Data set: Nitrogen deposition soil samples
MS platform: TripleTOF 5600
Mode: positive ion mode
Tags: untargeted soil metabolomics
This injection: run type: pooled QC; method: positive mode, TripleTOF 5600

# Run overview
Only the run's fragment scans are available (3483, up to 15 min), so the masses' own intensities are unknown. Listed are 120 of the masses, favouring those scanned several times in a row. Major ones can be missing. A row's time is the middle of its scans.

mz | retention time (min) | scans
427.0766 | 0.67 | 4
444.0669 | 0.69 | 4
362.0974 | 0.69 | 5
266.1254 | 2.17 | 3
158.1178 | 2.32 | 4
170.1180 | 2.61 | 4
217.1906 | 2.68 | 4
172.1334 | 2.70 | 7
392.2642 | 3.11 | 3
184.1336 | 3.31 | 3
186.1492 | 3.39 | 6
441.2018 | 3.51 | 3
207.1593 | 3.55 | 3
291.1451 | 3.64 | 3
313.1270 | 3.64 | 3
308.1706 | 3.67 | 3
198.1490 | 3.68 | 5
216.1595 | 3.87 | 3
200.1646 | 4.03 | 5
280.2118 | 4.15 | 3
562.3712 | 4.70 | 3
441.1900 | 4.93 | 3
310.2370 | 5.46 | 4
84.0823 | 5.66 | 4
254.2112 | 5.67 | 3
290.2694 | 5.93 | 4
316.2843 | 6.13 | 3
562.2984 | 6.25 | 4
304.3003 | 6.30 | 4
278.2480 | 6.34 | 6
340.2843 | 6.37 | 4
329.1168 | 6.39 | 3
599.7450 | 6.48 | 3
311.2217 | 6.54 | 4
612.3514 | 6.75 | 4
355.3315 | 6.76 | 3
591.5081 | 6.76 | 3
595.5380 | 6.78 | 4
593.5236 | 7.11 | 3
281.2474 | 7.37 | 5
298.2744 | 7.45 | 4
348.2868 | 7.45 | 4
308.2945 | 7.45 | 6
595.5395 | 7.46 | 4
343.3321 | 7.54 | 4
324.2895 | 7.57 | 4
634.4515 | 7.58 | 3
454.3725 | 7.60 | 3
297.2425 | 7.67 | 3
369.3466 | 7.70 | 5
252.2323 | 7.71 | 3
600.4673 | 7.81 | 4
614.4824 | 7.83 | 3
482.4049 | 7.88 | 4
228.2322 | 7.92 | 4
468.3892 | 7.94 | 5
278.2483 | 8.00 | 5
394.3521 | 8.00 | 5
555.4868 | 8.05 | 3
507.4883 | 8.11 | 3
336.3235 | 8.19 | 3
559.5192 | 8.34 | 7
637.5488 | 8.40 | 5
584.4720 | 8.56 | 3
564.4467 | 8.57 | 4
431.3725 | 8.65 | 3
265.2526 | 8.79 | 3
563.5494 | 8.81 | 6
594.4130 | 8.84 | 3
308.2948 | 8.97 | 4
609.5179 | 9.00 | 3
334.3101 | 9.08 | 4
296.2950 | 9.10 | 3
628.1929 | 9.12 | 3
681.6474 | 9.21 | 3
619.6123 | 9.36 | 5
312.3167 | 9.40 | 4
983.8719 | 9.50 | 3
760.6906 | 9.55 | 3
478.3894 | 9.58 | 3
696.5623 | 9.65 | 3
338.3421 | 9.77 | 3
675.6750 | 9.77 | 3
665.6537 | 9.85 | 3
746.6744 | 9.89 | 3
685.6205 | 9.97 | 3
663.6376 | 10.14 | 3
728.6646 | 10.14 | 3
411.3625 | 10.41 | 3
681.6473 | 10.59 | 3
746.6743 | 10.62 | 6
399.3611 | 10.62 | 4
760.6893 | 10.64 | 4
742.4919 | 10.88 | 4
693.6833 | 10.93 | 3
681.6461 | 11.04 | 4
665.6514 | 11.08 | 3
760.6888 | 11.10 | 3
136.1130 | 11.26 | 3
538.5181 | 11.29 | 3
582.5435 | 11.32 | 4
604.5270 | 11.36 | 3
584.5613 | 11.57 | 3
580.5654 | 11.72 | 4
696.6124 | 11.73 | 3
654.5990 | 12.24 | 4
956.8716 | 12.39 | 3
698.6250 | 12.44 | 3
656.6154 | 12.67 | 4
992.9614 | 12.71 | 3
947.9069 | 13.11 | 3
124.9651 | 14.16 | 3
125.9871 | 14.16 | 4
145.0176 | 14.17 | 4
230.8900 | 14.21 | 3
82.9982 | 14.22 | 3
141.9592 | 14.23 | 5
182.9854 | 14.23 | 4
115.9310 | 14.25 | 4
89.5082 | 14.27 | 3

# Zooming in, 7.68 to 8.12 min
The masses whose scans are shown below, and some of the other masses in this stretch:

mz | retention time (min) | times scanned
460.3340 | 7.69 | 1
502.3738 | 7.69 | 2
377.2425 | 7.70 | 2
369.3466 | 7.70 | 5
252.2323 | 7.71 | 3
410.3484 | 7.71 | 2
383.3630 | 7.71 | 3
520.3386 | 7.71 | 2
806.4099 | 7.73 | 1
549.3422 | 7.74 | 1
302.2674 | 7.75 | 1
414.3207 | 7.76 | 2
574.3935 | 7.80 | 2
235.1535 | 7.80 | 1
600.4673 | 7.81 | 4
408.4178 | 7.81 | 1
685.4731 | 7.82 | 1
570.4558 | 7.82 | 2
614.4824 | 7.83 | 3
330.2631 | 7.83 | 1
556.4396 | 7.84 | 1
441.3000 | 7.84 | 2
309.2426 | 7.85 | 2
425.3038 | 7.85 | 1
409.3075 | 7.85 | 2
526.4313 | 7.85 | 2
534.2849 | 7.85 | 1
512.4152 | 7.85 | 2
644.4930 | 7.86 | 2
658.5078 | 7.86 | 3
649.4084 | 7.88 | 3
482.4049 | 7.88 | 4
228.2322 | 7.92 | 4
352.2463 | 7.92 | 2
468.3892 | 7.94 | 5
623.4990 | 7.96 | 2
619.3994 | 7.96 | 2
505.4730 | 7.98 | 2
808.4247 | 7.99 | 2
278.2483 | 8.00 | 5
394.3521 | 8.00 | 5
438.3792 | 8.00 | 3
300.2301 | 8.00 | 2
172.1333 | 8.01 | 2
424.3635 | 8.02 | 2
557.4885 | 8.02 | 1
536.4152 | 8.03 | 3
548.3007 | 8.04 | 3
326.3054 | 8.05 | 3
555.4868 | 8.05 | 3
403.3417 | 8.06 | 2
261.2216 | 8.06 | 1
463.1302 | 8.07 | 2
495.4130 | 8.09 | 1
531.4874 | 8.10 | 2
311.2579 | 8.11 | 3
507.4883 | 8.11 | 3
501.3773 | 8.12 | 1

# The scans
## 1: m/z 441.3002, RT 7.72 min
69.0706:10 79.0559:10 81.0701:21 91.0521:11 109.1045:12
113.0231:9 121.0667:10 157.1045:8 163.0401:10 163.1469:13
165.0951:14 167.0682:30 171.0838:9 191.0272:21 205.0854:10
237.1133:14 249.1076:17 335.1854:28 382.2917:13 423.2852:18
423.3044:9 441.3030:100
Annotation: The ion is C28H41O4+. A better scan would help confirm this.

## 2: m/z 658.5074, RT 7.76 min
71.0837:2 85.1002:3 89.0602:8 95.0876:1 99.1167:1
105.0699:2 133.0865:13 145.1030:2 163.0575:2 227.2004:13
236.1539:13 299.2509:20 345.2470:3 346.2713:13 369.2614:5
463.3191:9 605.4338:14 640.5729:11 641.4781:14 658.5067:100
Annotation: Tentative composition C33H72NO11+. A better scan would help confirm this. Estimated probability 0.72.
Annotated peaks:
85.1002 C6H13+
89.0602 C4H9O2+
95.0876 C7H11+
99.1167 C7H15+
105.0699 C8H9+
133.0865 C6H13O3+
145.1030 C11H13+
227.2004 C14H27O2+
641.4781 C33H69O11+ (loss of NH3)
658.5067 precursor
Structure candidates for C33H68O11 [M+NH4]+, most likely first:
C13-Alcohol-10-ethoxylate, CCCCCCCCCCCCCOCCOCCOCCOCCOCCOCCOCCOCCOCCOCCO: 10%
not listed: 90%

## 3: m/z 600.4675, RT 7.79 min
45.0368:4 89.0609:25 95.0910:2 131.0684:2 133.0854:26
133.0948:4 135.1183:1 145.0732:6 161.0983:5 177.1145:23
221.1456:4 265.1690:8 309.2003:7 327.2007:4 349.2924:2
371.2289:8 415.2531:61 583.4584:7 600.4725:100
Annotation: [M+NH4]+ of C30H62O10; a weak lead is Polidocanol, CCCCCCCCCCCCOCCOCCOCCOCCOCCOCCOCCOCCOCCO or something close to it. Estimated probability 0.69. Class: Organooxygen compounds.
Annotated peaks:
89.0609 C4H9O2+
133.0854 C6H13O3+
161.0983 C11H13O+
177.1145 C8H17O4+
327.2007 C14H31O8+
371.2289 C16H35O9+
415.2531 C18H39O10+
600.4725 precursor

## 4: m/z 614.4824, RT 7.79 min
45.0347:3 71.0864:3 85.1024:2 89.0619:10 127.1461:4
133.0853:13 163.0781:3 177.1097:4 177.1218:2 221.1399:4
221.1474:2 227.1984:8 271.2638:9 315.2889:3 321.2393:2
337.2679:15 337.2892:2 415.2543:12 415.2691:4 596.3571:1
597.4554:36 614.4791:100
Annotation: C31H68NO10+; most likely C31H64O10 as [M+NH4]+. No structure assigned. Estimated probability 0.95. Class: Organooxygen compounds.
Annotated peaks:
45.0347 C2H5O+
71.0864 C5H11+
85.1024 C6H13+
133.0853 C6H13O3+
221.1399 C10H21O5+
271.2638 C17H35O2+
315.2889 C19H39O3+
337.2892 C25H37+
415.2543 C18H39O10+
597.4554 C31H65O10+ (loss of NH3)
614.4791 precursor
Structure candidates for C31H64O10 [M+NH4]+, most likely first:
CCCCCCCCCCCCCOCCOCCOCCOCCOCCOCCOCCOCCOCCO: 27%
CC(C)CCCCCCCCCCOCCOCCOCCOCCOCCOCCOCCOCCOCCO: 8%
not listed: 65%

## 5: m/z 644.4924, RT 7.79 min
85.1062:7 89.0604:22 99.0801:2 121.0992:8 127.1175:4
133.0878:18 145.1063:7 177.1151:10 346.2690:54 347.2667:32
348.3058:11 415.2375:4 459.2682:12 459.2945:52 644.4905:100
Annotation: Tentative composition C32H70NO11+. Estimated probability 0.78.
Annotated peaks:
89.0604 C4H9O2+
133.0878 C6H13O3+
644.4905 precursor

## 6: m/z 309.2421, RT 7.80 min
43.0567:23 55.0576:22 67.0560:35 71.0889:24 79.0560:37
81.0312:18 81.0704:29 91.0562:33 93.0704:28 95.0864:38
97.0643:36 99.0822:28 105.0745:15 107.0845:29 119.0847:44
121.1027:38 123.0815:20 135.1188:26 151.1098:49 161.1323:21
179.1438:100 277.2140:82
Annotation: Tentatively the lipid FA 18:3;O methyl ester (C19H32O3, [M+H]+). Estimated probability 0.69.
Annotated peaks:
67.0560 C5H7+
79.0560 C6H7+
81.0704 C6H9+
91.0562 C7H7+
93.0704 C7H9+
95.0864 C7H11+
97.0643 C6H9O+
99.0822 C6H11O+
107.0845 C8H11+
119.0847 C9H11+
121.1027 C9H13+
123.0815 C8H11O+
135.1188 C10H15+
161.1323 C12H17+
179.1438 C12H19O+
277.2140 C18H29O2+ (loss of CH4O)

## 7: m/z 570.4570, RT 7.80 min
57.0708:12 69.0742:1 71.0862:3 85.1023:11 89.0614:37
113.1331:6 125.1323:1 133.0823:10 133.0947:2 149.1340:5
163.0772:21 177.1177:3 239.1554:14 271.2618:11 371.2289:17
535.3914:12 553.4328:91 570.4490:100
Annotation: Neutral losses: NH3 to 553.4328. Small ions: 149.1340 C11H17+, 113.1331 C8H17+, 89.0614 C4H9O2+, 85.1023 C6H13+, 57.0708 C4H9+. Commonly read as 89.0614 (polyethylene glycol unit), though other structures fit.

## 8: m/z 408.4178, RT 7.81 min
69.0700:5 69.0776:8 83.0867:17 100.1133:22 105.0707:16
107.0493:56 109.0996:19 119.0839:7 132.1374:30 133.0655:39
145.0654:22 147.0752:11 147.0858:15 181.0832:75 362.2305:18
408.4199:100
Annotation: Small ions: 147.0752 C5H11N2O3+, 132.1374 C7H18NO+, 100.1133 C6H14N+, 83.0867 C6H11+, 69.0700 C5H9+.

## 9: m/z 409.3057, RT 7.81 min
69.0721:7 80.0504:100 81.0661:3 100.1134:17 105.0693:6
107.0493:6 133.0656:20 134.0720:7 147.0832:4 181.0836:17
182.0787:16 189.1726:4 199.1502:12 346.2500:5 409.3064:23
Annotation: Small ions: 100.1134 C6H14N+, 80.0504 C5H6N+.

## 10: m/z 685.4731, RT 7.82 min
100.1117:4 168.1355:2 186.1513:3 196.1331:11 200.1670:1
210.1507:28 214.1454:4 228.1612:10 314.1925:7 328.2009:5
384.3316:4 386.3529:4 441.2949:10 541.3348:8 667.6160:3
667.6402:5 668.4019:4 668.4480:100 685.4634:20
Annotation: [M+NH4]+ of C35H61N3O9; a weak lead is CCC(C)C1C(=O)OC(C(C)C)C(=O)N(C)C(CC(C)C)C(=O)OC(C(C)C)C(=O)N(C)C(C(C)C)C(=O)OC(C(C)C)C(=O)N1C or something close to it. Estimated probability 0.52. Class: Peptidomimetics.
Annotated peaks:
100.1117 C6H14N+
196.1331 C11H18NO2+
210.1507 C12H20NO2+
214.1454 C11H20NO3+
228.1612 C12H22NO3+
541.3348 C29H49O9+
668.4480 C35H62N3O9+ (loss of NH3)
Structure candidates for C35H61N3O9 [M+NH4]+, most likely first:
Enniatin A1, CCC(C)C1C(=O)OC(C(C)C)C(=O)N(C)C(C(C)CC)C(=O)OC(C(C)C)C(=O)N(C)C(C(C)C)C(=O)OC(C(C)C)C(=O)N1C: 7%
CCC(C)C1C(=O)OC(C(C)C)C(=O)N(C)C(CC(C)C)C(=O)OC(C(C)C)C(=O)N(C)C(C(C)C)C(=O)OC(C(C)C)C(=O)N1C: 7%
CCC(C)C1OC(=O)C(C(C)C)N(C)C(=O)C(C(C)C)OC(=O)C(CC(C)C)N(C)C(=O)C(C(C)C)OC(=O)C(C(C)C)N(C)C1=O: 5%
CCC(C)C1OC(=O)C(C(C)C)N(C)C(=O)C(C(C)C)OC(=O)C(C(C)C)N(C)C(=O)C(C(C)C)OC(=O)C(CC(C)C)N(C)C1=O: 5%
not listed: 76%

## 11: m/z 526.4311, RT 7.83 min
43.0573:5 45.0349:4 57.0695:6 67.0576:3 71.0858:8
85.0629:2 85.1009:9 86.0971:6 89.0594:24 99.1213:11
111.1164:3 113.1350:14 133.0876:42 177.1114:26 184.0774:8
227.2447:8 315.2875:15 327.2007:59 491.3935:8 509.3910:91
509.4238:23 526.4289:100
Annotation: Tentative composition C27H60NO8+. A better scan would help confirm this.

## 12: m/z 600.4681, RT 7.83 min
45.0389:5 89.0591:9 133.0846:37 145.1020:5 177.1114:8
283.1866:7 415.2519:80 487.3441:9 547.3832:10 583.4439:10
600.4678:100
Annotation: [M+NH4]+ of C30H62O10; probably Polidocanol, CCCCCCCCCCCCOCCOCCOCCOCCOCCOCCOCCOCCOCCO or a near isomer. Estimated probability 0.82. Class: Organooxygen compounds.
Annotated peaks:
89.0591 C4H9O2+
133.0846 C6H13O3+
145.1020 C11H13+
177.1114 C8H17O4+
415.2519 C18H39O10+
583.4439 C30H63O10+ (loss of NH3)
600.4678 precursor

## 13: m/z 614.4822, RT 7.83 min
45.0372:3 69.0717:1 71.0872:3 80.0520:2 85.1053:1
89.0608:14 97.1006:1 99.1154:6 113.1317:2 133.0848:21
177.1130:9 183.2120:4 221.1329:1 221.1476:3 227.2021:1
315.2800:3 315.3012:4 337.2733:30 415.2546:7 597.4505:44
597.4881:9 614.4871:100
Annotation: C31H68NO10+; most likely C31H64O10 as [M+NH4]+. No structure assigned. Estimated probability 0.95. Class: Organooxygen compounds.
Annotated peaks:
71.0872 C5H11+
89.0608 C4H9O2+
99.1154 C7H15+
113.1317 C8H17+
133.0848 C6H13O3+
177.1130 C8H17O4+
183.2120 C13H27+
337.2733 C21H37O3+
415.2546 C18H39O10+
614.4871 precursor
Structure candidates for C31H64O10 [M+NH4]+, most likely first:
CCCCCCCCCCCCCOCCOCCOCCOCCOCCOCCOCCOCCOCCO: 27%
CC(C)CCCCCCCCCCOCCOCCOCCOCCOCCOCCOCCOCCOCCO: 8%
not listed: 65%

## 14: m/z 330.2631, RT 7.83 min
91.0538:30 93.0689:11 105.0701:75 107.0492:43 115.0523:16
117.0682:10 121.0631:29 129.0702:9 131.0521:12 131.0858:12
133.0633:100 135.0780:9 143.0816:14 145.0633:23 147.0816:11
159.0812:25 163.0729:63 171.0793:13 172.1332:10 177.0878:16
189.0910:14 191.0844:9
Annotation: Tentative composition C18H36NO4+. Estimated probability 0.77.
Annotated peaks:
91.0538 C7H7+
93.0689 C7H9+
105.0701 C8H9+
107.0492 C7H7O+
129.0702 C10H9+
131.0858 C10H11+
133.0633 C9H9O+
145.0633 C10H9O+
147.0816 C10H11O+
159.0812 C11H11O+
172.1332 C9H18NO2+

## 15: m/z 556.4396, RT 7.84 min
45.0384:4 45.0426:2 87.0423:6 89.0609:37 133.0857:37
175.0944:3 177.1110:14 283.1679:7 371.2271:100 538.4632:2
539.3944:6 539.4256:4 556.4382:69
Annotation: [M+NH4]+ of C28H58O9; a weak lead is Octaethylene glycol monododecyl ether, CCCCCCCCCCCCOCCOCCOCCOCCOCCOCCOCCOCCO or something close to it. Estimated probability 0.69. Class: Organooxygen compounds.
Annotated peaks:
89.0609 C4H9O2+
133.0857 C6H13O3+
177.1110 C8H17O4+
371.2271 C16H35O9+
556.4382 precursor

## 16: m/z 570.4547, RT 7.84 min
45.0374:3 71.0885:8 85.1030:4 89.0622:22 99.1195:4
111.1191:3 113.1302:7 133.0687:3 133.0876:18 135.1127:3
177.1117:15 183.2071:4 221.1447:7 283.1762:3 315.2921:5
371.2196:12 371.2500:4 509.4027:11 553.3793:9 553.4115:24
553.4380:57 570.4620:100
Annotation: C29H64NO9+; most likely C29H60O9 as [M+NH4]+. No structure assigned. Estimated probability 0.93. Class: Organooxygen compounds. A better scan would help confirm this.
Annotated peaks:
85.1030 C6H13+
133.0876 C6H13O3+
177.1117 C8H17O4+
283.1762 C12H27O7+
509.4027 C27H57O8+ (loss of C2H7NO)
553.4380 C29H61O9+ (loss of NH3)
570.4620 precursor
Structure candidates for C29H60O9 [M+NH4]+, most likely first:
CCCCCCCCCCCCCOCCOCCOCCOCCOCCOCCOCCOCCO: 26%
CC(C)CCCCCCCCCCOCCOCCOCCOCCOCCOCCOCCOCCO: 6%
not listed: 68%

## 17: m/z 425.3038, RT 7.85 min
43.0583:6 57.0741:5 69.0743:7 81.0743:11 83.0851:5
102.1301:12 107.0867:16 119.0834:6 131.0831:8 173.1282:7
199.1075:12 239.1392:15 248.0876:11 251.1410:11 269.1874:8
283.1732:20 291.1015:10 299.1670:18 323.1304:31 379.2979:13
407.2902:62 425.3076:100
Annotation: Neutral losses: CH2O2 to 379.2979. Small ions: 107.0867 C8H11+, 83.0851 C6H11+.

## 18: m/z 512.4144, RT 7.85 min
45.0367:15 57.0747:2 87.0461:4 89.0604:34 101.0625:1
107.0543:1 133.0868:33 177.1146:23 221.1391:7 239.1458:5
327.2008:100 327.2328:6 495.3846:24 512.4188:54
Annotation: The ion is C26H58NO8+. Estimated probability 0.96. Class: Organooxygen compounds. A better scan would help confirm this.
Annotated peaks:
87.0461 C4H7O2+
89.0604 C4H9O2+
133.0868 C6H13O3+
221.1391 C10H21O5+
327.2008 C14H31O8+
512.4188 precursor

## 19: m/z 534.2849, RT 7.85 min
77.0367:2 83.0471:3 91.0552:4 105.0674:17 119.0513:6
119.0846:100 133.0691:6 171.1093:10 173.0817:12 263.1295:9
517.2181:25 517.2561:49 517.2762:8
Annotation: Tentative composition C32H40NO6+. Another ion of the same compound would help confirm this. Estimated probability 0.71.
Annotated peaks:
119.0513 C8H7O+
119.0846 C9H11+
173.0817 C8H13O4+
263.1295 C15H19O4+
517.2561 C32H37O6+ (loss of NH3)

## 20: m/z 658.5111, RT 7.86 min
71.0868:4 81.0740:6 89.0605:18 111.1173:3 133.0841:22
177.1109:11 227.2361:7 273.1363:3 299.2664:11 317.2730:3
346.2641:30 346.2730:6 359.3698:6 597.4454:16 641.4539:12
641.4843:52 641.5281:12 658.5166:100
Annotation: Tentative composition C33H72NO11+. A better scan would help confirm this. Estimated probability 0.73.
Annotated peaks:
71.0868 C5H11+
89.0605 C4H9O2+
111.1173 C8H15+
177.1109 C8H17O4+
227.2361 C15H31O+
346.2730 C22H36NO2+
359.3698 C26H47+
641.4843 C33H69O11+ (loss of NH3)
658.5166 precursor

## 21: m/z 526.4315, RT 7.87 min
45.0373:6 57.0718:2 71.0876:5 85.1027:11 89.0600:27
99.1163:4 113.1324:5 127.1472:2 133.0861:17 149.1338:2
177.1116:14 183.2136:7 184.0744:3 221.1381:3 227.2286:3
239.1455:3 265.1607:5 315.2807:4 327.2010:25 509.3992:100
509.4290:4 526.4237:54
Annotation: Small ions: 89.0600 C4H9O2+, 85.1027 C6H13+, 71.0876 C5H11+. Commonly read as 89.0600 (polyethylene glycol unit), though other structures fit.

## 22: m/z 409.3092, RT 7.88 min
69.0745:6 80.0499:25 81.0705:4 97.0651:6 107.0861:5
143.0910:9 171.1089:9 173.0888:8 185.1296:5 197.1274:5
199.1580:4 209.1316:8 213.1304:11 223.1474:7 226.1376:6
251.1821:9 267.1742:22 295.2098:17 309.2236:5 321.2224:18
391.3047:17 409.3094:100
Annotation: Tentative composition C28H41O2+. Estimated probability 0.54.
Annotated peaks:
81.0705 C6H9+
97.0651 C6H9O+
107.0861 C8H11+
209.1316 C16H17+
213.1304 C15H17O+
223.1474 C17H19+
251.1821 C19H23+
267.1742 C19H23O+
295.2098 C21H27O+
309.2236 C22H29O+
321.2224 C23H29O+ (loss of C5H12O)
391.3047 C28H39O+ (loss of H2O)
409.3094 precursor
Structure candidates for C28H40O2 [M+H]+, most likely first:
Ganodermaside B, CC(C)C(C)C=CC(C)C1CC(O)C2=C3C=CC4=CC(=O)CCC4(C)C3CCC21C: 10%
not listed: 90%

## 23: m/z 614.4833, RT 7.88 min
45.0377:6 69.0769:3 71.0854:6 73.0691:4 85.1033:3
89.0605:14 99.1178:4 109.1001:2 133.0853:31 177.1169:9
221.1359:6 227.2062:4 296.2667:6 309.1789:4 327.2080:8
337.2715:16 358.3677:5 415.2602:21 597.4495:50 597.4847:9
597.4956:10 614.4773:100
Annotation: Small ions: 99.1178 C7H15+, 89.0605 C4H9O2+, 85.1033 C6H13+, 71.0854 C5H11+. Commonly read as 89.0605 (polyethylene glycol unit), though other structures fit.

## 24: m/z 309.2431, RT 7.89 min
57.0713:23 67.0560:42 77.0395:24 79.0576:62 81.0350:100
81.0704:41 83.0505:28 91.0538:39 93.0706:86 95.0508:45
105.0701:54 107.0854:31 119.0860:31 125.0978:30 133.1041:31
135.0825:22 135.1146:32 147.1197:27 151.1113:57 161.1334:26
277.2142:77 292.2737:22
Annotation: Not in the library, but it fragments like FA 18:3;O offset by +14.0157 = +CH2. Likely C19H32O3, observed as [M+H]+. The link is tentative.
Annotated peaks:
57.0713 C4H9+
67.0560 C5H7+
81.0350 C5H5O+
81.0704 C6H9+
83.0505 C5H7O+
91.0538 C7H7+
93.0706 C7H9+
95.0508 C6H7O+
105.0701 C8H9+
107.0854 C8H11+
119.0860 C9H11+
125.0978 C8H13O+
135.0825 C9H11O+
151.1113 C10H15O+
161.1334 C12H17+
277.2142 C18H29O2+ (loss of CH4O)

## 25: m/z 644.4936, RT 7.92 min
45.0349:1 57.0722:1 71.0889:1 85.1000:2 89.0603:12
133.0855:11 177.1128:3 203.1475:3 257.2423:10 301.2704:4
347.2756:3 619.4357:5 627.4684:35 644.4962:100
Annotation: C32H70NO11+; most likely C32H66O11 as [M+NH4]+. No structure assigned. Estimated probability 0.92. Class: Organooxygen compounds.
Annotated peaks:
85.1000 C6H13+
89.0603 C4H9O2+
133.0855 C6H13O3+
177.1128 C8H17O4+
347.2756 C26H35+
627.4684 C32H67O11+ (loss of NH3)
644.4962 precursor
Structure candidates for C32H66O11 [M+NH4]+, most likely first:
CCCCCCCCCCCCOCCOCCOCCOCCOCCOCCOCCOCCOCCOCCO: 51%
not listed: 49%

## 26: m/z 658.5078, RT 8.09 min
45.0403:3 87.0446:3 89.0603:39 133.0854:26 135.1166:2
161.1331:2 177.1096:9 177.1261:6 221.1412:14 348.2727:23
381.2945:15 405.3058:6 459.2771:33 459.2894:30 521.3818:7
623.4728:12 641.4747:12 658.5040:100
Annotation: The ion is C33H72NO11+. Estimated probability 0.94.
Annotated peaks:
87.0446 C4H7O2+
89.0603 C4H9O2+
133.0854 C6H13O3+
135.1166 C10H15+
161.1331 C12H17+
177.1261 C12H17O+
459.2771 C20H43O11+
623.4728 C33H67O10+ (loss of H2O + NH3)

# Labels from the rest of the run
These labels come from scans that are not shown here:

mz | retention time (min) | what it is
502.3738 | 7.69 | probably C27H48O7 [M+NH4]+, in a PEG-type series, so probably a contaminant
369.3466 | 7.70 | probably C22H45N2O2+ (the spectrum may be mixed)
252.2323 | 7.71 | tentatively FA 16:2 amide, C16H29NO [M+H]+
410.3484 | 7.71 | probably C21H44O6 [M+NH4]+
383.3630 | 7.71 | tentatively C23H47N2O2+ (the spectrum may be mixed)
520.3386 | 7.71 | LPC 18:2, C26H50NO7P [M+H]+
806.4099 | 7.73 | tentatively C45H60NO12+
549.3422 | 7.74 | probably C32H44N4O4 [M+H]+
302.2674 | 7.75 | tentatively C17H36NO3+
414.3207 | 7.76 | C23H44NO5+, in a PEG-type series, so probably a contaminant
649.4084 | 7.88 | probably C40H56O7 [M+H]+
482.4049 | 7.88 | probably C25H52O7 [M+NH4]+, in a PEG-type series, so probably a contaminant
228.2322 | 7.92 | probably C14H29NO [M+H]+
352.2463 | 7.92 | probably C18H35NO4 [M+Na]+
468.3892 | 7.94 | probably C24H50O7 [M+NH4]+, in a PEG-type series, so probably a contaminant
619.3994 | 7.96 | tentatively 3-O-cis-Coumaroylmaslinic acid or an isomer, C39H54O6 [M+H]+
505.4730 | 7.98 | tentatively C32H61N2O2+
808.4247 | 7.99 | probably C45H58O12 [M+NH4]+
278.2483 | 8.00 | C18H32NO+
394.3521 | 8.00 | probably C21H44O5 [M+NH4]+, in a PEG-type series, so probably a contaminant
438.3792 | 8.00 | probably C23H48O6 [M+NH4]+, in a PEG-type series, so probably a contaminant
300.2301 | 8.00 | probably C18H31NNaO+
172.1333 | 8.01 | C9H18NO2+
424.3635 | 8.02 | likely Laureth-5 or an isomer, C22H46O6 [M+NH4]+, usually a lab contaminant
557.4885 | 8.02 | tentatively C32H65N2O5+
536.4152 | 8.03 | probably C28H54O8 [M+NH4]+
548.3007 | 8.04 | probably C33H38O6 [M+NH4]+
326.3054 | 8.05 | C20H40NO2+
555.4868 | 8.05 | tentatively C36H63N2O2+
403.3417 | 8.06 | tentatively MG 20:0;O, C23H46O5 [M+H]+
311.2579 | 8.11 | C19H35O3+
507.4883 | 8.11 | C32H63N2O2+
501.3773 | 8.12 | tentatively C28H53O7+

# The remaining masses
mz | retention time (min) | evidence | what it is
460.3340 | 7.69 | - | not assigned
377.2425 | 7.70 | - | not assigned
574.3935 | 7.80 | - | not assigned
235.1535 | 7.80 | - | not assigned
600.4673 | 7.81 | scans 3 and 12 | likely Polidocanol or an isomer, C30H62O10 [M+NH4]+, usually a lab contaminant
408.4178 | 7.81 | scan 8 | not assigned
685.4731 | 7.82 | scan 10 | tentatively CCC(C)C1C(=O)OC(C(C)C)C(=O)N(C)C(CC(C)C)C(=O)OC(C(C)C)C(=O)N(C)C(C(C)C)C(=O)OC(C(C)C)C(=O)N1C or an isomer, C35H61N3O9 [M+NH4]+
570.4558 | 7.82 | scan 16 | probably C29H60O9 [M+NH4]+, in a PEG-type series, so probably a contaminant
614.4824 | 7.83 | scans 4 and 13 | probably C31H64O10 [M+NH4]+, in a PEG-type series, so probably a contaminant
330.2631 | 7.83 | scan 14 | tentatively C18H36NO4+
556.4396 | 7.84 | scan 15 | tentatively Octaethylene glycol monododecyl ether or an isomer, C28H58O9 [M+NH4]+, usually a lab contaminant
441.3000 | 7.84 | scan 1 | probably C28H41O4+
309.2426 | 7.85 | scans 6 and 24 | tentatively FA 18:3;O methyl ester, C19H32O3 [M+H]+
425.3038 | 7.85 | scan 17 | not assigned
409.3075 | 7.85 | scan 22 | tentatively C28H41O2+
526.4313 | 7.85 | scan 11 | tentatively C27H60NO8+, in a PEG-type series, so probably a contaminant
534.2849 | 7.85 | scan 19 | tentatively C32H40NO6+
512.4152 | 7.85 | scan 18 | probably C26H58NO8+, in a PEG-type series, so probably a contaminant
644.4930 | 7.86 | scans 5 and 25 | probably C32H66O11 [M+NH4]+, in a PEG-type series, so probably a contaminant
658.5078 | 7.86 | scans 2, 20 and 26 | tentatively C33H72NO11+, in a PEG-type series, so probably a contaminant
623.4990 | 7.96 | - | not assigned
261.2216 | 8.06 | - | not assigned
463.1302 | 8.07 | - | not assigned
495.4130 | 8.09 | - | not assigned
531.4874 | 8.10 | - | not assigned